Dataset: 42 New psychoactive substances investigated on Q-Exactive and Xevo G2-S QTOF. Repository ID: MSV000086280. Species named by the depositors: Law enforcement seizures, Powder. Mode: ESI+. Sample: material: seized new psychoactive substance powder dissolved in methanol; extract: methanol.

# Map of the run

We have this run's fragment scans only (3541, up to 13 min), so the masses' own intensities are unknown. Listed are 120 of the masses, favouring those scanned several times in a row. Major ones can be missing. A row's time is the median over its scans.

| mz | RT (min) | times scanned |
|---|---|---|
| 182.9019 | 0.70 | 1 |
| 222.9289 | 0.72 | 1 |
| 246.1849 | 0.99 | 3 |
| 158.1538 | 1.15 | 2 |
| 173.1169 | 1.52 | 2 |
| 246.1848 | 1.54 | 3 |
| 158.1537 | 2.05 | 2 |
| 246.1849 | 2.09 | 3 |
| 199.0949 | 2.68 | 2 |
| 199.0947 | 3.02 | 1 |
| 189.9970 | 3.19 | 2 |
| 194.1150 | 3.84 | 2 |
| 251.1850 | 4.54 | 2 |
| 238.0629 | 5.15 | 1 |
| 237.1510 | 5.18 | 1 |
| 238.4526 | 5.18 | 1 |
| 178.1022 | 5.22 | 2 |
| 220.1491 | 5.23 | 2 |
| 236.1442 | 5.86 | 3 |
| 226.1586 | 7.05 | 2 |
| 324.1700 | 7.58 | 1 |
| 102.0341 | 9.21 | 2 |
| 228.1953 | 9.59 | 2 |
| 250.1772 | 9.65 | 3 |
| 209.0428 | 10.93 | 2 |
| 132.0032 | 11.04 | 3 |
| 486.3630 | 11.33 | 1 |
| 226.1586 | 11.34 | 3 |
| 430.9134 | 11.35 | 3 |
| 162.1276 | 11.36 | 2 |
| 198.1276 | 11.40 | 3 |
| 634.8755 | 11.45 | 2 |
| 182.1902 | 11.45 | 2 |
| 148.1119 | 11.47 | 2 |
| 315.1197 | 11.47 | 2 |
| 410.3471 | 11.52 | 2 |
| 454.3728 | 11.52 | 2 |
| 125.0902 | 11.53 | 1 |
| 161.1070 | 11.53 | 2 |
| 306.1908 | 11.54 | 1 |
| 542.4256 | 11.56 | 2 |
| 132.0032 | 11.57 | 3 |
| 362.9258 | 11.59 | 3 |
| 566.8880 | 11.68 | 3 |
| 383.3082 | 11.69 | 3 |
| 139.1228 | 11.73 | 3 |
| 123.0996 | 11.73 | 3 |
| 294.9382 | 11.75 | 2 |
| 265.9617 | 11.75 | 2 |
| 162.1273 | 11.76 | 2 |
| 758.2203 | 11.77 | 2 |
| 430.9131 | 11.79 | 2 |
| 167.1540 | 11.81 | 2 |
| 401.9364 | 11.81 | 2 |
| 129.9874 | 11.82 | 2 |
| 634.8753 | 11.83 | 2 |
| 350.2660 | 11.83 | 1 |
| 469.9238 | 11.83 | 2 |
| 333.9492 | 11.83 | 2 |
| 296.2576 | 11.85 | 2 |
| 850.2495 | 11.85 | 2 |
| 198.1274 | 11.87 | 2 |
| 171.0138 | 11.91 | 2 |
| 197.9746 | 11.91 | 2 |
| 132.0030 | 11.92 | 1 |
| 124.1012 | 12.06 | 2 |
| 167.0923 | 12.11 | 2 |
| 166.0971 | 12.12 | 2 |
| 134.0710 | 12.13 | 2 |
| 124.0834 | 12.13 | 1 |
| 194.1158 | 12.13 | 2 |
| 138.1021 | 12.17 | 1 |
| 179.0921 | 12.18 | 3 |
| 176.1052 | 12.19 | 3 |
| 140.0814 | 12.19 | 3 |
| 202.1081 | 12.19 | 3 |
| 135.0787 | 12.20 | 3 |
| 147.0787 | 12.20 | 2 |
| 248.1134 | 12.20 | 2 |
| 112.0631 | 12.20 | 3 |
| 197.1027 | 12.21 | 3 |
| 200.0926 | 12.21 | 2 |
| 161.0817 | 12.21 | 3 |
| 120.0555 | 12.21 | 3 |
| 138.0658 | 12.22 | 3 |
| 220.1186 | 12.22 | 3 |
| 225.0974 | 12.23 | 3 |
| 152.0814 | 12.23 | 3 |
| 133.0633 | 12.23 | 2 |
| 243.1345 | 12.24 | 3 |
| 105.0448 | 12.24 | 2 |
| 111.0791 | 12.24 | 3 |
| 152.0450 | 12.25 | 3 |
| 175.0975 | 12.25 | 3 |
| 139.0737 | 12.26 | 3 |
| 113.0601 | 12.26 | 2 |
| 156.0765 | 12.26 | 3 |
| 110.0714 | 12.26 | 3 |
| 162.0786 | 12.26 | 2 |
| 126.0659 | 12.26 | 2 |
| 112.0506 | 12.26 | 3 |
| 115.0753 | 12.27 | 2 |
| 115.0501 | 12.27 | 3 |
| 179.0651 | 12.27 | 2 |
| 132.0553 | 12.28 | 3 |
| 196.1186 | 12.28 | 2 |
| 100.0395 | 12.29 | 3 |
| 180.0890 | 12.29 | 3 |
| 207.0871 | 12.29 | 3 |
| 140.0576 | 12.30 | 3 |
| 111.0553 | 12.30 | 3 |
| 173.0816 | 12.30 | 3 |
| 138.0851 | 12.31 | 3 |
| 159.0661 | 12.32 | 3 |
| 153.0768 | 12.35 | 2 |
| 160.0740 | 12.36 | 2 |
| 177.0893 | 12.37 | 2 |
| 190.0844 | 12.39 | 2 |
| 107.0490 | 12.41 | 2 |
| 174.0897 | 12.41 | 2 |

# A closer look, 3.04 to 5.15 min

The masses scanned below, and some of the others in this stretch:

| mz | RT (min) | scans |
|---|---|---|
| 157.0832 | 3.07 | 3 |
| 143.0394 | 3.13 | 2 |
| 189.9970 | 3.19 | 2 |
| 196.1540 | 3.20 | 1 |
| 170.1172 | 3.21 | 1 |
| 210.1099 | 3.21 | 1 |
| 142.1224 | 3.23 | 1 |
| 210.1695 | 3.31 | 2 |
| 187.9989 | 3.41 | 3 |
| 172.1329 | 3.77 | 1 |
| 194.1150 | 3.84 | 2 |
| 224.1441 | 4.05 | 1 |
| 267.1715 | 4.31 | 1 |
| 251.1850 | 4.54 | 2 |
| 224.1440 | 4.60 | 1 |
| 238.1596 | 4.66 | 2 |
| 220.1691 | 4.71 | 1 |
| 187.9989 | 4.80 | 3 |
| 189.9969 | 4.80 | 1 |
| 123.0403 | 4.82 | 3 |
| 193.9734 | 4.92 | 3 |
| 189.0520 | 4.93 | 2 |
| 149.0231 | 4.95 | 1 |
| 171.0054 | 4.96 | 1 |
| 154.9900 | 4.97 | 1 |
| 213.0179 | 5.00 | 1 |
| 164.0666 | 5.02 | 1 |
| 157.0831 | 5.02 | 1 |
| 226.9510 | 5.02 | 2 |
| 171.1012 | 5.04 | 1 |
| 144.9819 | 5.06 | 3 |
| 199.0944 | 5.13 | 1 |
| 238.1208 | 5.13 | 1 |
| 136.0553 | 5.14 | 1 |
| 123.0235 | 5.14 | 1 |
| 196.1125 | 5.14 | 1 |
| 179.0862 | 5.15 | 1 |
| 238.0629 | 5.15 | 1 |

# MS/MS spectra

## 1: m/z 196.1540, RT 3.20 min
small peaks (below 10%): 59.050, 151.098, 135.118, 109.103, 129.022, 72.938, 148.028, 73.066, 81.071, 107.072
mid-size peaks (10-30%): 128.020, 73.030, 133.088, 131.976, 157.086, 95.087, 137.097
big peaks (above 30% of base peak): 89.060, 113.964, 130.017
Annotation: Likely formula C8H18O4 ([M+NH4]+, ion C8H22NO4+). Likely class: Organooxygen compounds.
Assigned peaks: 151.098 C6H15O4+ loss of C2H7N; 133.088 C6H13O3+; 107.072 C4H11O3+ loss of C4H11NO; 95.087 C7H11+; 89.060 C4H9O2+; 81.071 C6H9+; 73.066 C4H9O+; 73.030 C3H5O2+; 59.050 C3H7O+

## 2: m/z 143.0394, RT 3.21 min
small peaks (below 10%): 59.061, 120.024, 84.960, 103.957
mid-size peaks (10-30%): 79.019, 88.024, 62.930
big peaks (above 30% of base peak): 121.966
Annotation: No annotation.

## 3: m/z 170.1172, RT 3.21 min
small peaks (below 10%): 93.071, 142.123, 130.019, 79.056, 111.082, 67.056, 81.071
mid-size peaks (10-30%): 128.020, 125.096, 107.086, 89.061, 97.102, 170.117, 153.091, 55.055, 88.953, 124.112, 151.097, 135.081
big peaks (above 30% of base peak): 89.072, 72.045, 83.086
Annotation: Ion formula C9H16NO2+; adduct and structure open.
Assigned peaks: 170.117 C9H16NO2+ precursor; 153.091 C9H13O2+ loss of NH3; 142.123 C8H16NO+ loss of CO; 135.081 C9H11O+ loss of H2O + NH3; 125.096 C8H13O+ loss of CH3NO; 124.112 C8H14N+ loss of CH2O2; 111.082 C7H11O+ loss of C2H5NO; 107.086 C8H11+ loss of CH5NO2; 97.102 C7H13+ loss of C2H3NO2; 93.071 C7H9+ loss of C2H7NO2; 83.086 C6H11+ loss of C3H5NO2; 81.071 C6H9+ loss of C3H7NO2; 79.056 C6H7+ loss of C3H9NO2; 72.045 C3H6NO+ loss of C6H10O; 67.056 C5H7+; 55.055 C4H7+

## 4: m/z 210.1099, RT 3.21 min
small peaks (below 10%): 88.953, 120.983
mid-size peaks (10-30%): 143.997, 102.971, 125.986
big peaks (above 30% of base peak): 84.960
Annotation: Tentative composition C9H17NNaO3+. Another ion of the same compound would help confirm this. Some main peaks are unassigned, so the spectrum may be mixed.

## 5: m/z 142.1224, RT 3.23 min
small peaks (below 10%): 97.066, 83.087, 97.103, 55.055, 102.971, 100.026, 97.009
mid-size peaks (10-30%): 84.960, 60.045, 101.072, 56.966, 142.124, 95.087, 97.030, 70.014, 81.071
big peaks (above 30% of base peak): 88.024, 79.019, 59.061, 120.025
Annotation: Likely formula C8H15NO ([M+H]+, ion C8H16NO+). Some main peaks are unassigned, so the spectrum may be mixed.

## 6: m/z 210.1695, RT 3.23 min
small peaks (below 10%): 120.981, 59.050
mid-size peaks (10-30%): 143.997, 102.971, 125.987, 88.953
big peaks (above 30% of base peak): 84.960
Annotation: Tentative composition C9H24NO4+. The call may need more than this one scan. Some main peaks are unassigned, so the spectrum may be mixed.

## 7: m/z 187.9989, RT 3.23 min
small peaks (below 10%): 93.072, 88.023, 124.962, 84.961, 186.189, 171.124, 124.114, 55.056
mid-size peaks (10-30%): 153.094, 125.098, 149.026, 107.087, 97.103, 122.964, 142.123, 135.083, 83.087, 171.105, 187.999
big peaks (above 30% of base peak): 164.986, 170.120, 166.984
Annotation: Reads as inorganic or metal-containing ion. This scan alone may not settle the call.

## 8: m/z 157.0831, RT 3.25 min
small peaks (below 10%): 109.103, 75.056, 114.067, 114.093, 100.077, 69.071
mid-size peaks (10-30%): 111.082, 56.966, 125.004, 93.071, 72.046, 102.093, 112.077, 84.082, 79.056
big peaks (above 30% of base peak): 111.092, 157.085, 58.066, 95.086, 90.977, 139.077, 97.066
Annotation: Fragments with one fitting formula: 111.092 C6H11N2+.

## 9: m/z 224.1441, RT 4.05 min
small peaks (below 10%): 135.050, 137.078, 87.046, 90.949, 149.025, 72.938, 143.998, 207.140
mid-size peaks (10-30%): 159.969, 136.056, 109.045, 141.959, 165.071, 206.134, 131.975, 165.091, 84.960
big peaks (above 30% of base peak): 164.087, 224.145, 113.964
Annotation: Losses from the precursor: H2O to 206.134, C3H9N to 165.071. Tentative formulas, best first: C8H22N3O2S+, score 0.08.

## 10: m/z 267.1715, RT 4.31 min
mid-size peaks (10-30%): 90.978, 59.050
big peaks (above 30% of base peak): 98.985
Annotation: Tentatively Tributyl phosphate, CCCCOP(=O)(OCCCC)OCCCC (C12H27O4P, [M+H]+). Likely class: Organic phosphoric acids and derivatives.
Assigned peaks: 98.985 H4O4P+; 59.050 C3H7O+
Possible structures for C12H27O4P [M+H]+ (probability): Tributyl phosphate, CCCCOP(=O)(OCCCC)OCCCC (63%); Triisobutyl phosphate, CC(C)COP(=O)(OCC(C)C)OCC(C)C (6%); other (31%)

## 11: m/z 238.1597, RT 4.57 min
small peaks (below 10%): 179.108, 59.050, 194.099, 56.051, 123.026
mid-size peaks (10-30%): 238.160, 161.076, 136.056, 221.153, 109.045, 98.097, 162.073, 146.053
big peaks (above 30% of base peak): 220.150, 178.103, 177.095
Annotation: Losses from the precursor: H2O to 220.150. Fragments with one fitting formula: 59.050 C3H7O+, 56.051 C3H6N+.

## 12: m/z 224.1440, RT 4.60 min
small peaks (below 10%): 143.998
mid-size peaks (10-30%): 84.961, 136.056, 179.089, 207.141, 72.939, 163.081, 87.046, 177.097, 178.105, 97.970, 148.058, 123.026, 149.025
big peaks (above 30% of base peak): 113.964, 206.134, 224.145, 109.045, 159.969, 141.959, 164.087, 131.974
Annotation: Losses from the precursor: H2O to 206.134.

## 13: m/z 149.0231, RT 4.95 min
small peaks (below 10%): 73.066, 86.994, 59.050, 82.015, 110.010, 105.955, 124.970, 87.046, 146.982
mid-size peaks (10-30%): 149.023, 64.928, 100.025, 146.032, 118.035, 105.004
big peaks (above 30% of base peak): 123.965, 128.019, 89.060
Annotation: Tentative composition C8H5O3+. The call may need more than this one scan. Some main peaks are unassigned, so the spectrum may be mixed.

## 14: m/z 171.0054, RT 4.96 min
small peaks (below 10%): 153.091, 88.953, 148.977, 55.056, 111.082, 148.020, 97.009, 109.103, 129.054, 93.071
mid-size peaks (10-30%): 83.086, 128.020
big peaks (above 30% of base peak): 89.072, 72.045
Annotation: Unknown.

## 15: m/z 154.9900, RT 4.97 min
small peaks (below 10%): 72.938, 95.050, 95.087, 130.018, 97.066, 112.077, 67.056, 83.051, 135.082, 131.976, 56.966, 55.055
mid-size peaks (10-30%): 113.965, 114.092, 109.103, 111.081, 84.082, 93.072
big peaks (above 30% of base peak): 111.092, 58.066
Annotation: No confident match or formula.

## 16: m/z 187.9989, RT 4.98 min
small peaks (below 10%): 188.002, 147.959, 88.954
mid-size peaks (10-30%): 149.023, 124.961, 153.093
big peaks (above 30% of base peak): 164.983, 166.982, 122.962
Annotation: Reads as inorganic or metal-containing ion.

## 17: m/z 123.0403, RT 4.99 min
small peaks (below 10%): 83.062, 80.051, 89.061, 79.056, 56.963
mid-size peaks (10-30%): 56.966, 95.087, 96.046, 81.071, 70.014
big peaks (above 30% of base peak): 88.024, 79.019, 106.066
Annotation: Unassigned.

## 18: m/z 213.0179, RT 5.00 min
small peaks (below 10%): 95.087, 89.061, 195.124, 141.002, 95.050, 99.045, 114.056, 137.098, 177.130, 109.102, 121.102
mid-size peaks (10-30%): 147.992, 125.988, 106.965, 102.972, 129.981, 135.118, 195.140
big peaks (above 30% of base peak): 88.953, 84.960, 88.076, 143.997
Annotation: Fragments with one fitting formula: 99.045 C5H7O2+, 89.061 C4H9O2+.

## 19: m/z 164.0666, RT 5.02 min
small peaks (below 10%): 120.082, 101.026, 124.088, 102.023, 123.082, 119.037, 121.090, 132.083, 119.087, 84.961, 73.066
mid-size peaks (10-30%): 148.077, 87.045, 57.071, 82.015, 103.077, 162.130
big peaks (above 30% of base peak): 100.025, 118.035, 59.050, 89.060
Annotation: Probably not a sample metabolite as such: magnesium adduct ion, MgC6H10N3O+. This scan alone may not settle the call.

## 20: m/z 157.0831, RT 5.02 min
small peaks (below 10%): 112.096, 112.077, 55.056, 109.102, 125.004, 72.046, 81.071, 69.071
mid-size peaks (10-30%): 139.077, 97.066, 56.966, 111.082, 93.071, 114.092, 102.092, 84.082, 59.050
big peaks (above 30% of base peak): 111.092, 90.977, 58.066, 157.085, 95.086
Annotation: Fragments with one fitting formula: 59.050 C3H7O+.

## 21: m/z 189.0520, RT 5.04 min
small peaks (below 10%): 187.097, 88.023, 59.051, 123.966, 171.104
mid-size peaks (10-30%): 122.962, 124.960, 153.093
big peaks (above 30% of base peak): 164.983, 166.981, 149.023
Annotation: Tentative composition C6H14KO4+. Another ion of the same compound would help confirm this. Some main peaks are unassigned, so the spectrum may be mixed.

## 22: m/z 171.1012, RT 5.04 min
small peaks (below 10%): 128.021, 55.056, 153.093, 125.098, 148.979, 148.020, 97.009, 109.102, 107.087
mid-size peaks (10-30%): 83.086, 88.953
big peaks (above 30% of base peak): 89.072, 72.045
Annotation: Tentative composition C9H15O3+. Another ion of the same compound would help confirm this.

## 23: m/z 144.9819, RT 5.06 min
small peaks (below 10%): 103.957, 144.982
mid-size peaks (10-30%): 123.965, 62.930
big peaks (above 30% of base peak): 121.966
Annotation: Reads as inorganic or metal-containing ion.

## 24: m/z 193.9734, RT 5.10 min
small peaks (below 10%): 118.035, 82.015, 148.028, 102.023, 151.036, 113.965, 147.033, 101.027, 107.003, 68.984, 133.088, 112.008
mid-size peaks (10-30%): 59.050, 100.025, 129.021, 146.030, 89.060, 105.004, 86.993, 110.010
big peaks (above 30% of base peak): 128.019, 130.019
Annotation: Unassigned.

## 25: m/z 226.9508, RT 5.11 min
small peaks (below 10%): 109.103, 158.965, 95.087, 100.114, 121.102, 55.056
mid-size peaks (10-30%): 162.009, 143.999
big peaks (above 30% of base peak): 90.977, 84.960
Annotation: Reads as salt cluster ion.

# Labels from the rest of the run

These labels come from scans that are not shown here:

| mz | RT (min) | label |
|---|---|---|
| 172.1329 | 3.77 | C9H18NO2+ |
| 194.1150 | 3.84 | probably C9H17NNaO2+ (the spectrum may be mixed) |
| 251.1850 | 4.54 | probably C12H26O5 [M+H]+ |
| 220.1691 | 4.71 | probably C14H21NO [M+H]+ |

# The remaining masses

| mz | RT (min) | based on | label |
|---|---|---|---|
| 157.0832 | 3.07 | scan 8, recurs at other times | unknown (perhaps background, or a peak's tail) |
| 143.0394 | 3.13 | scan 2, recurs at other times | unknown (perhaps background, or a peak's tail) |
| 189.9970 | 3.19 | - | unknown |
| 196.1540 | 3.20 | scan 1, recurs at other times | probably C8H18O4 [M+NH4]+ (perhaps background, or a peak's tail) |
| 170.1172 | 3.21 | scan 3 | C9H16NO2+ |
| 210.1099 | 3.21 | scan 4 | tentatively C9H17NNaO3+ (the spectrum may be mixed) |
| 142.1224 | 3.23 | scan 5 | probably C8H15NO [M+H]+ (the spectrum may be mixed) |
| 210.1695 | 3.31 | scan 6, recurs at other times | tentatively C9H24NO4+ (the spectrum may be mixed) (perhaps background, or a peak's tail) |
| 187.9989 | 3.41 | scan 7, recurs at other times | probably an inorganic or metal-containing ion (perhaps background, or a peak's tail) |
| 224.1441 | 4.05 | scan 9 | unknown |
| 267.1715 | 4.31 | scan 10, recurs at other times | tentatively Tributyl phosphate, C12H27O4P [M+H]+, usually a lab contaminant (perhaps background, or a peak's tail) |
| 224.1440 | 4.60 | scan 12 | unknown |
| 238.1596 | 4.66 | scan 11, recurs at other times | unknown (perhaps background, or a peak's tail) |
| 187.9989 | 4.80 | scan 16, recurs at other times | probably an inorganic or metal-containing ion (perhaps background, or a peak's tail) |
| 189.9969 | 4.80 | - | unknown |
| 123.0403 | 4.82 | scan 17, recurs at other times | unknown (perhaps background, or a peak's tail) |
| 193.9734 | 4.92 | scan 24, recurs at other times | unknown (perhaps background, or a peak's tail) |
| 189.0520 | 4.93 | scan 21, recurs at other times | tentatively C6H14KO4+ (the spectrum may be mixed) (perhaps background, or a peak's tail) |
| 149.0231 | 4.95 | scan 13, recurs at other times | tentatively C8H5O3+ (the spectrum may be mixed) (perhaps background, or a peak's tail) |
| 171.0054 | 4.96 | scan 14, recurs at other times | unknown (perhaps background, or a peak's tail) |
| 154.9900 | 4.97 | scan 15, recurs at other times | unknown (perhaps background, or a peak's tail) |
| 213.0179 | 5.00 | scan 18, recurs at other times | unknown (perhaps background, or a peak's tail) |
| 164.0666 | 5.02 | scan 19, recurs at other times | probably a magnesium adduct ion (perhaps background, or a peak's tail) |
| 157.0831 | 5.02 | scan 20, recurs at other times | unknown (perhaps background, or a peak's tail) |
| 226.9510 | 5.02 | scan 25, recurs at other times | probably a salt cluster ion (perhaps background, or a peak's tail) |
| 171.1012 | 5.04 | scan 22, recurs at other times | tentatively C9H15O3+ (perhaps background, or a peak's tail) |
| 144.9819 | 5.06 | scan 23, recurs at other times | probably an inorganic or metal-containing ion (perhaps background, or a peak's tail) |
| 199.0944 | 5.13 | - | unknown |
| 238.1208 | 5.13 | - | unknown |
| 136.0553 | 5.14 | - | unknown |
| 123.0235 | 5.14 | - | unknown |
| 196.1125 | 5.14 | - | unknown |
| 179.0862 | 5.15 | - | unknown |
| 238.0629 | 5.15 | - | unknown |